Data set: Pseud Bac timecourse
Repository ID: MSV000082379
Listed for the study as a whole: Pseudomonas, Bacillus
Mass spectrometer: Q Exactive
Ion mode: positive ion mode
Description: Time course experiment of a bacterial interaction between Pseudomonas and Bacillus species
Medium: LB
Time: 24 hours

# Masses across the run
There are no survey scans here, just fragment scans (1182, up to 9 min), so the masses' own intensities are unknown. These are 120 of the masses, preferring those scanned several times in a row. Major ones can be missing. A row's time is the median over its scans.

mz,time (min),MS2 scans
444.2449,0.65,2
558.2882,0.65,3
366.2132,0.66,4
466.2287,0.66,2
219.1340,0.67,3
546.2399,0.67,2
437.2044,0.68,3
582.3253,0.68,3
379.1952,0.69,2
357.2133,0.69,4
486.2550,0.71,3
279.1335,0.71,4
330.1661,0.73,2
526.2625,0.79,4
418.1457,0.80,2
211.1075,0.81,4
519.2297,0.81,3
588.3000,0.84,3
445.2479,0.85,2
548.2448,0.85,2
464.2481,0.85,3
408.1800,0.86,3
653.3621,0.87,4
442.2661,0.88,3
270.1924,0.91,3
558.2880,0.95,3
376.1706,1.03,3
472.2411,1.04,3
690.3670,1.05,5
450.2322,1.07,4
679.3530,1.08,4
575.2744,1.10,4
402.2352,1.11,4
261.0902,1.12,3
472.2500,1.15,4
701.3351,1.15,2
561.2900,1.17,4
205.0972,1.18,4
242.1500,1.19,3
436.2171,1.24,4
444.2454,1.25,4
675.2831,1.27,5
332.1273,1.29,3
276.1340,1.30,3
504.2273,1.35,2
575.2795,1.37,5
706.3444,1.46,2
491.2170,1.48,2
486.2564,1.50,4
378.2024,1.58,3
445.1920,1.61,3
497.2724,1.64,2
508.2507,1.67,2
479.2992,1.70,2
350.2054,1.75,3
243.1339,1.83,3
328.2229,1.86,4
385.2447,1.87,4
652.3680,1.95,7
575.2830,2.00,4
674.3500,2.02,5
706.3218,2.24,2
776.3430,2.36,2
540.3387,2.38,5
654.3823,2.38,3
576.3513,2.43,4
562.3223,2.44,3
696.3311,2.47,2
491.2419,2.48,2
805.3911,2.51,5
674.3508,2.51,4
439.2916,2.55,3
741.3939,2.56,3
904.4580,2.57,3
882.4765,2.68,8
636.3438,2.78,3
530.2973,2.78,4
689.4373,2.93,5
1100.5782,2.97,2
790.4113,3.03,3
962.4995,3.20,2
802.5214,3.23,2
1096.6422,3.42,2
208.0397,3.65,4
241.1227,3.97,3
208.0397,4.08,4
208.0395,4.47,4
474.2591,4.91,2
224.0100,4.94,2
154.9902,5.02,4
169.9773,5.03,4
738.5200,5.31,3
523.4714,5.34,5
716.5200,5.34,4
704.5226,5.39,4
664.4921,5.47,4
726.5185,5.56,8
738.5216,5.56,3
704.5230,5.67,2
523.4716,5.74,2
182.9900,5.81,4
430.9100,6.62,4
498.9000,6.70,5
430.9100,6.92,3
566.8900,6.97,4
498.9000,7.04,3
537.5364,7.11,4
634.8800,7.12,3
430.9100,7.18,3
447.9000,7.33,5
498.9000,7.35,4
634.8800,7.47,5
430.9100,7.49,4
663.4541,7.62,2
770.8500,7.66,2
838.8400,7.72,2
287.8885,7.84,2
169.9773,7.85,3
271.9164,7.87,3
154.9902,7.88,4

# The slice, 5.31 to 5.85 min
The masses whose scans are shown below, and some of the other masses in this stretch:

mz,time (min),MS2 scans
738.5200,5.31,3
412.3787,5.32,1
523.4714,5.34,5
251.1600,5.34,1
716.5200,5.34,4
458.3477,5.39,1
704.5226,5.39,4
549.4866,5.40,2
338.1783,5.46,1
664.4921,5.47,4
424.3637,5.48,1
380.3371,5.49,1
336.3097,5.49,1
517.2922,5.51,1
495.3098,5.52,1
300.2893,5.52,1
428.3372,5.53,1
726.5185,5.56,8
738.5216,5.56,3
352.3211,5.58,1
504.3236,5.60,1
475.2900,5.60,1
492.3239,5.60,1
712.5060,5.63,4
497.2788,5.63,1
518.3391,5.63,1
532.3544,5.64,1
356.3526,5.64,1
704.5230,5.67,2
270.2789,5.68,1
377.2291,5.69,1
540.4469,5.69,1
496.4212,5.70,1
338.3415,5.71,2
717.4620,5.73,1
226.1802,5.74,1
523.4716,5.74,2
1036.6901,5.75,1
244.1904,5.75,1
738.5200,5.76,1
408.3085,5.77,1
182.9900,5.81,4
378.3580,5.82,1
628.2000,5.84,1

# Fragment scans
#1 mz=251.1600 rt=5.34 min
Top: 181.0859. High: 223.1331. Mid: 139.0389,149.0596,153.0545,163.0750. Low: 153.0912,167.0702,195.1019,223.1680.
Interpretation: No confident match or formula.

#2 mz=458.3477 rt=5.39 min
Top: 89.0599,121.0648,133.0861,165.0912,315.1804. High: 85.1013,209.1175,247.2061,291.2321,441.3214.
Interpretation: Likely formula C25H44O6 ([M+NH4]+, ion C25H48NO6+). Likely class: Benzene and substituted derivatives.
Chance of each structure for C25H44O6 [M+NH4]+:
CCCCCCC(C)(C)c1ccc(OCCOCCOCCOCCOCCO)cc1 0.28
CCCCCCCCCc1ccc(OCCOCCOCCOCCOCCO)cc1 0.14
none of these 0.58
Fragment ions:
441.3214 C25H45O6+
315.1804 C16H27O6+
247.2061 C17H27O+
209.1175 C12H17O3+
165.0912 C10H13O2+
121.0648 C8H9O+
85.1013 C6H13+

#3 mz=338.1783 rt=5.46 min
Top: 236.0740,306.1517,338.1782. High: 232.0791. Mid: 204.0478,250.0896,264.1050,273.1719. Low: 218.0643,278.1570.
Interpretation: Mass differences fit CH4O to 306.1517. Formula candidates: C18H28NO3S+, score 0.50. The first would be C18H27NO3S as [M+H]+. If C18H28NO3S+: fragments: 306.1517 C17H24NO2S+, 264.1050 C14H18NO2S+, 250.0896 C13H16NO2S+, 236.0740 C12H14NO2S+.

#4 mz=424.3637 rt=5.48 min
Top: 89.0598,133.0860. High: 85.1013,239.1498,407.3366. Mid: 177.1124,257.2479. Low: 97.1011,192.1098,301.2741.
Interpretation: Likely Laureth-5, CCCCCCCCCCCCOCCOCCOCCOCCOCCO or a close isomer (C22H46O6, [M+NH4]+). Likely class: Organooxygen compounds.
Fragment ions:
407.3366 C22H47O6+
239.1498 C10H23O6+
85.1013 C6H13+

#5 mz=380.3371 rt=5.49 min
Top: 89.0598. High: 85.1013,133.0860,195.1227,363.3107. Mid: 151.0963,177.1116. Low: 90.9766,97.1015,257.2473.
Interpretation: Likely 3,6,9,12-Tetraoxatetracosan-1-ol, CCCCCCCCCCCCOCCOCCOCCOCCO or a close isomer (C20H42O5, [M+NH4]+). Likely class: Organooxygen compounds.
Fragment ions:
363.3107 C20H43O5+
195.1227 C8H19O5+
151.0963 C6H15O4+
85.1013 C6H13+

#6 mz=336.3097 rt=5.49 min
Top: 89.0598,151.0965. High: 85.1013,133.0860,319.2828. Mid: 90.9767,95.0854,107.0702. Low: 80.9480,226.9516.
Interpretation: Likely Triethylene Glycol Monododecyl Ether, CCCCCCCCCCCCOCCOCCOCCO or a close isomer (C18H38O4, [M+NH4]+). Likely class: Organooxygen compounds.
Fragment ions:
151.0965 C6H15O4+
107.0702 C4H11O3+
95.0854 C7H11+
85.1013 C6H13+

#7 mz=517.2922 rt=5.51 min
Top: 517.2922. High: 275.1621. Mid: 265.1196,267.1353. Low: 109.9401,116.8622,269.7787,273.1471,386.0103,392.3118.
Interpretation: Formula candidates: C31H42NaO5+, score 0.15.

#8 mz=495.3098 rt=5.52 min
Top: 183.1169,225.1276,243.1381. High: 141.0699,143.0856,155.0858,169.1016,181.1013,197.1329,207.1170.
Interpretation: Best ion formula, uncertain: C31H43O5+.
Fragment ions:
243.1381 C16H19O2+
225.1276 C16H17O+
207.1170 C16H15+
197.1329 C15H17+
183.1169 C14H15+
181.1013 C14H13+
169.1016 C13H13+
155.0858 C12H11+
143.0856 C11H11+
141.0699 C11H9+

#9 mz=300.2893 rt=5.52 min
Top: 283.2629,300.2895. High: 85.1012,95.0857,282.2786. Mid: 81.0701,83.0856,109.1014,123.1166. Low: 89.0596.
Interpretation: Likely Palmitoylethanolamide, CCCCCCCCCCCCCCCC(=O)NCCO or a close isomer (C18H37NO2, [M+H]+). Likely class: Organonitrogen compounds.
Fragment ions:
300.2895 C18H38NO2+ precursor
283.2629 C18H35O2+
282.2786 C18H36NO+
123.1166 C9H15+
109.1014 C8H13+
95.0857 C7H11+
85.1012 C6H13+
83.0856 C6H11+
81.0701 C6H9+

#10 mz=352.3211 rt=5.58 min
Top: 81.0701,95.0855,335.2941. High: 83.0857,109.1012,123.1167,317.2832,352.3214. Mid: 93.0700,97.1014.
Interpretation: Tentatively the lipid FA 22:3 (C22H38O2, [M+NH4]+).
Fragment ions:
352.3214 C22H42NO2+ precursor
335.2941 C22H39O2+
317.2832 C22H37O+
123.1167 C9H15+
109.1012 C8H13+
97.1014 C7H13+
95.0855 C7H11+
93.0700 C7H9+
83.0857 C6H11+
81.0701 C6H9+

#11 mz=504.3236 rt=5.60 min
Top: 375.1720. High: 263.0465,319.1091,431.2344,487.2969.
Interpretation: [M+NH4]+ of C29H43O4P; best candidate, uncertain: CC(C)(C)c1cc2c(c(C(C)(C)C)c1)OP(=O)(O)Oc1c(cc(C(C)(C)C)cc1C(C)(C)C)C2.
Chance of each structure for C29H43O4P [M+NH4]+:
CC(C)(C)c1cc2c(c(C(C)(C)C)c1)OP(=O)(O)Oc1c(cc(C(C)(C)C)cc1C(C)(C)C)C2 0.63
none of these 0.37
Fragment ions:
487.2969 C29H44O4P+
431.2344 C25H36O4P+
375.1720 C21H28O4P+
319.1091 C17H20O4P+
263.0465 C13H12O4P+

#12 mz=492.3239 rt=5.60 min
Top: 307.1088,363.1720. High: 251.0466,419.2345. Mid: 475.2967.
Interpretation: [M+NH4]+ of C28H43O4P; best candidate, uncertain: bis(2,4-ditert-butylphenyl) hydrogen phosphate, CC(C)(C)c1ccc(OP(=O)(O)Oc2ccc(C(C)(C)C)cc2C(C)(C)C)c(C(C)(C)C)c1. Likely class: Organic phosphoric acids and derivatives.
Chance of each structure for C28H43O4P [M+NH4]+:
bis(2,4-ditert-butylphenyl) hydrogen phosphate, CC(C)(C)c1ccc(OP(=O)(O)Oc2ccc(C(C)(C)C)cc2C(C)(C)C)c(C(C)(C)C)c1 0.64
bis(2,6-ditert-butylphenyl) hydrogen phosphate, CC(C)(C)c1cccc(C(C)(C)C)c1OP(=O)(O)Oc1c(C(C)(C)C)cccc1C(C)(C)C 0.04
bis(3,5-ditert-butylphenyl) hydrogen phosphate, CC(C)(C)c1cc(OP(=O)(O)Oc2cc(C(C)(C)C)cc(C(C)(C)C)c2)cc(C(C)(C)C)c1 0.03
none of these 0.29
Fragment ions:
475.2967 C28H44O4P+
419.2345 C24H36O4P+
363.1720 C20H28O4P+
307.1088 C16H20O4P+
251.0466 C12H12O4P+

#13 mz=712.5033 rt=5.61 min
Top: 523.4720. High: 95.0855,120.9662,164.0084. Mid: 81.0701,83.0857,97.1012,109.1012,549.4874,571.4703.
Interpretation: Low-mass fragments fit 109.1012 C8H13+, 97.1012 C7H13+, 95.0855 C7H11+, 83.0857 C6H11+, 81.0701 C6H9+.

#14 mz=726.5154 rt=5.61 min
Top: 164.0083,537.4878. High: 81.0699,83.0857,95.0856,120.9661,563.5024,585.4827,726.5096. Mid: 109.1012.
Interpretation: Low-mass fragments fit 109.1012 C8H13+, 95.0856 C7H11+, 83.0857 C6H11+, 81.0699 C6H9+.

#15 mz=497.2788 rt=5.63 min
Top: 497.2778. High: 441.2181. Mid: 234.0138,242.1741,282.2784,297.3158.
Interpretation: Elutes with scan 12, and the two masses fit one molecule, C28H43O4P, as [M+NH4]+ there and [M+Na]+ here. That would make the ion C28H43NaO4P+.

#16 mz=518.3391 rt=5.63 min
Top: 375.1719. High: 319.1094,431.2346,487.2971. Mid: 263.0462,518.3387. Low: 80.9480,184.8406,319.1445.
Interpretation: Mass differences fit CH5N to 487.2971. Formula candidates: C30H49NO4P+, score 0.33.

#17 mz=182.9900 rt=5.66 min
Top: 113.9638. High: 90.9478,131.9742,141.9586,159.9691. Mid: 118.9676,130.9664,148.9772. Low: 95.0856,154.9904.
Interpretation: Reads as inorganic or metal-containing ion.

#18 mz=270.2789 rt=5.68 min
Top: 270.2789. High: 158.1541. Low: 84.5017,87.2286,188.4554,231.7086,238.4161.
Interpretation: Ion formula C17H36NO+; adduct and structure open. This scan alone may not settle the call.
Fragment ions:
270.2789 C17H36NO+ precursor
158.1541 C9H20NO+

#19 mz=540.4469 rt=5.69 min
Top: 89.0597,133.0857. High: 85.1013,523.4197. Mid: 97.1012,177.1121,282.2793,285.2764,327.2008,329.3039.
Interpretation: [M+NH4]+ of C28H58O8; a weak lead is CCCCCCCCCCCCCCOCCOCCOCCOCCOCCOCCOCCO or something close to it. Likely class: Organooxygen compounds.
Fragment ions:
523.4197 C28H59O8+
327.2008 C14H31O8+
282.2793 C18H36NO+
97.1012 C7H13+
85.1013 C6H13+

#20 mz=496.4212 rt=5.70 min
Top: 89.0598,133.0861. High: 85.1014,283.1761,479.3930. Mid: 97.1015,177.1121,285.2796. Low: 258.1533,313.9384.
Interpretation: [M+NH4]+ of C26H54O7; a weak lead is 3,6,9,12,15,18-Hexaoxadotriacontan-1-ol, CCCCCCCCCCCCCCOCCOCCOCCOCCOCCOCCO or something close to it. Likely class: Organooxygen compounds.
Fragment ions:
479.3930 C26H55O7+
283.1761 C12H27O7+
97.1015 C7H13+
85.1014 C6H13+

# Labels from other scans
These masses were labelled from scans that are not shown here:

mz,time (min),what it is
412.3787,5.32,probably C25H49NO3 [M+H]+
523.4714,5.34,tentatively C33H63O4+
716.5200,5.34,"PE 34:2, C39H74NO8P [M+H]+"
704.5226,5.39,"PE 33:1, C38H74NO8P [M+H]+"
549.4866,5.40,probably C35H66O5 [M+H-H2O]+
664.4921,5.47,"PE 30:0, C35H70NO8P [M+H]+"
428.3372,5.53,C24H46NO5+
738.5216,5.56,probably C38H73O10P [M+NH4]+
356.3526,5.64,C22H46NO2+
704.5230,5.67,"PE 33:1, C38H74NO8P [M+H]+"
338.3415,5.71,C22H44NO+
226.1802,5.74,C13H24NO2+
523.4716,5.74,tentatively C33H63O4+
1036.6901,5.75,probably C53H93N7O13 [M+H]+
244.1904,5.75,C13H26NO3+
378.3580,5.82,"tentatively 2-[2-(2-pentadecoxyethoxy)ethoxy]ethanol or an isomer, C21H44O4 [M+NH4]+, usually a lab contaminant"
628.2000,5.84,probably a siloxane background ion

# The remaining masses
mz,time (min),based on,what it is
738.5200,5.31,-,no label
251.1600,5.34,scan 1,no label
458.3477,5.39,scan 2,probably C25H44O6 [M+NH4]+
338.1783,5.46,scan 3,no label
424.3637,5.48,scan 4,"likely Laureth-5 or an isomer, C22H46O6 [M+NH4]+, usually a lab contaminant"
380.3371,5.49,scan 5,"likely 3,6,9,12-Tetraoxatetracosan-1-ol or an isomer, C20H42O5 [M+NH4]+, usually a lab contaminant"
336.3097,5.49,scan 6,"likely Triethylene Glycol Monododecyl Ether or an isomer, C18H38O4 [M+NH4]+, usually a lab contaminant"
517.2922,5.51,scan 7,no label
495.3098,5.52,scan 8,tentatively C31H43O5+
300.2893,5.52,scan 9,"likely Palmitoylethanolamide or an isomer, C18H37NO2 [M+H]+"
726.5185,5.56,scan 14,no label
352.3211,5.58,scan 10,"tentatively FA 22:3, C22H38O2 [M+NH4]+"
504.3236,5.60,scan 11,"tentatively CC(C)(C)c1cc2c(c(C(C)(C)C)c1)OP(=O)(O)Oc1c(cc(C(C)(C)C)cc1C(C)(C)C)C2, C29H43O4P [M+NH4]+, usually a lab contaminant"
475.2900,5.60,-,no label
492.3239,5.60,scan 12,"tentatively bis(2,4-ditert-butylphenyl) hydrogen phosphate, C28H43O4P [M+NH4]+, usually a lab contaminant"
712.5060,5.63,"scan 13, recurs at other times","no label (perhaps background, or a peak's tail)"
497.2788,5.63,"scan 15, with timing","probably [M+Na]+ of the molecule that gives 492.3239 (C28H43O4P), usually a lab contaminant"
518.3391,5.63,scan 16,no label
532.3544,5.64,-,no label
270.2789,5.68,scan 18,probably C17H36NO+
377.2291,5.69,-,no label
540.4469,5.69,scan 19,"tentatively CCCCCCCCCCCCCCOCCOCCOCCOCCOCCOCCOCCO or an isomer, C28H58O8 [M+NH4]+, usually a lab contaminant"
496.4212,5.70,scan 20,"tentatively 3,6,9,12,15,18-Hexaoxadotriacontan-1-ol or an isomer, C26H54O7 [M+NH4]+, usually a lab contaminant"
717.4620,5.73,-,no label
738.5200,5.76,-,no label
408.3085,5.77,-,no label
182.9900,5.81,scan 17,probably an inorganic or metal-containing ion

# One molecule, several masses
- At 5.60 min, 2 masses probably come from one molecule, tentatively bis(2,4-ditert-butylphenyl) hydrogen phosphate (C28H43O4P), usually a lab contaminant: 492.3239 [M+NH4]+ and 497.2788 [M+Na]+.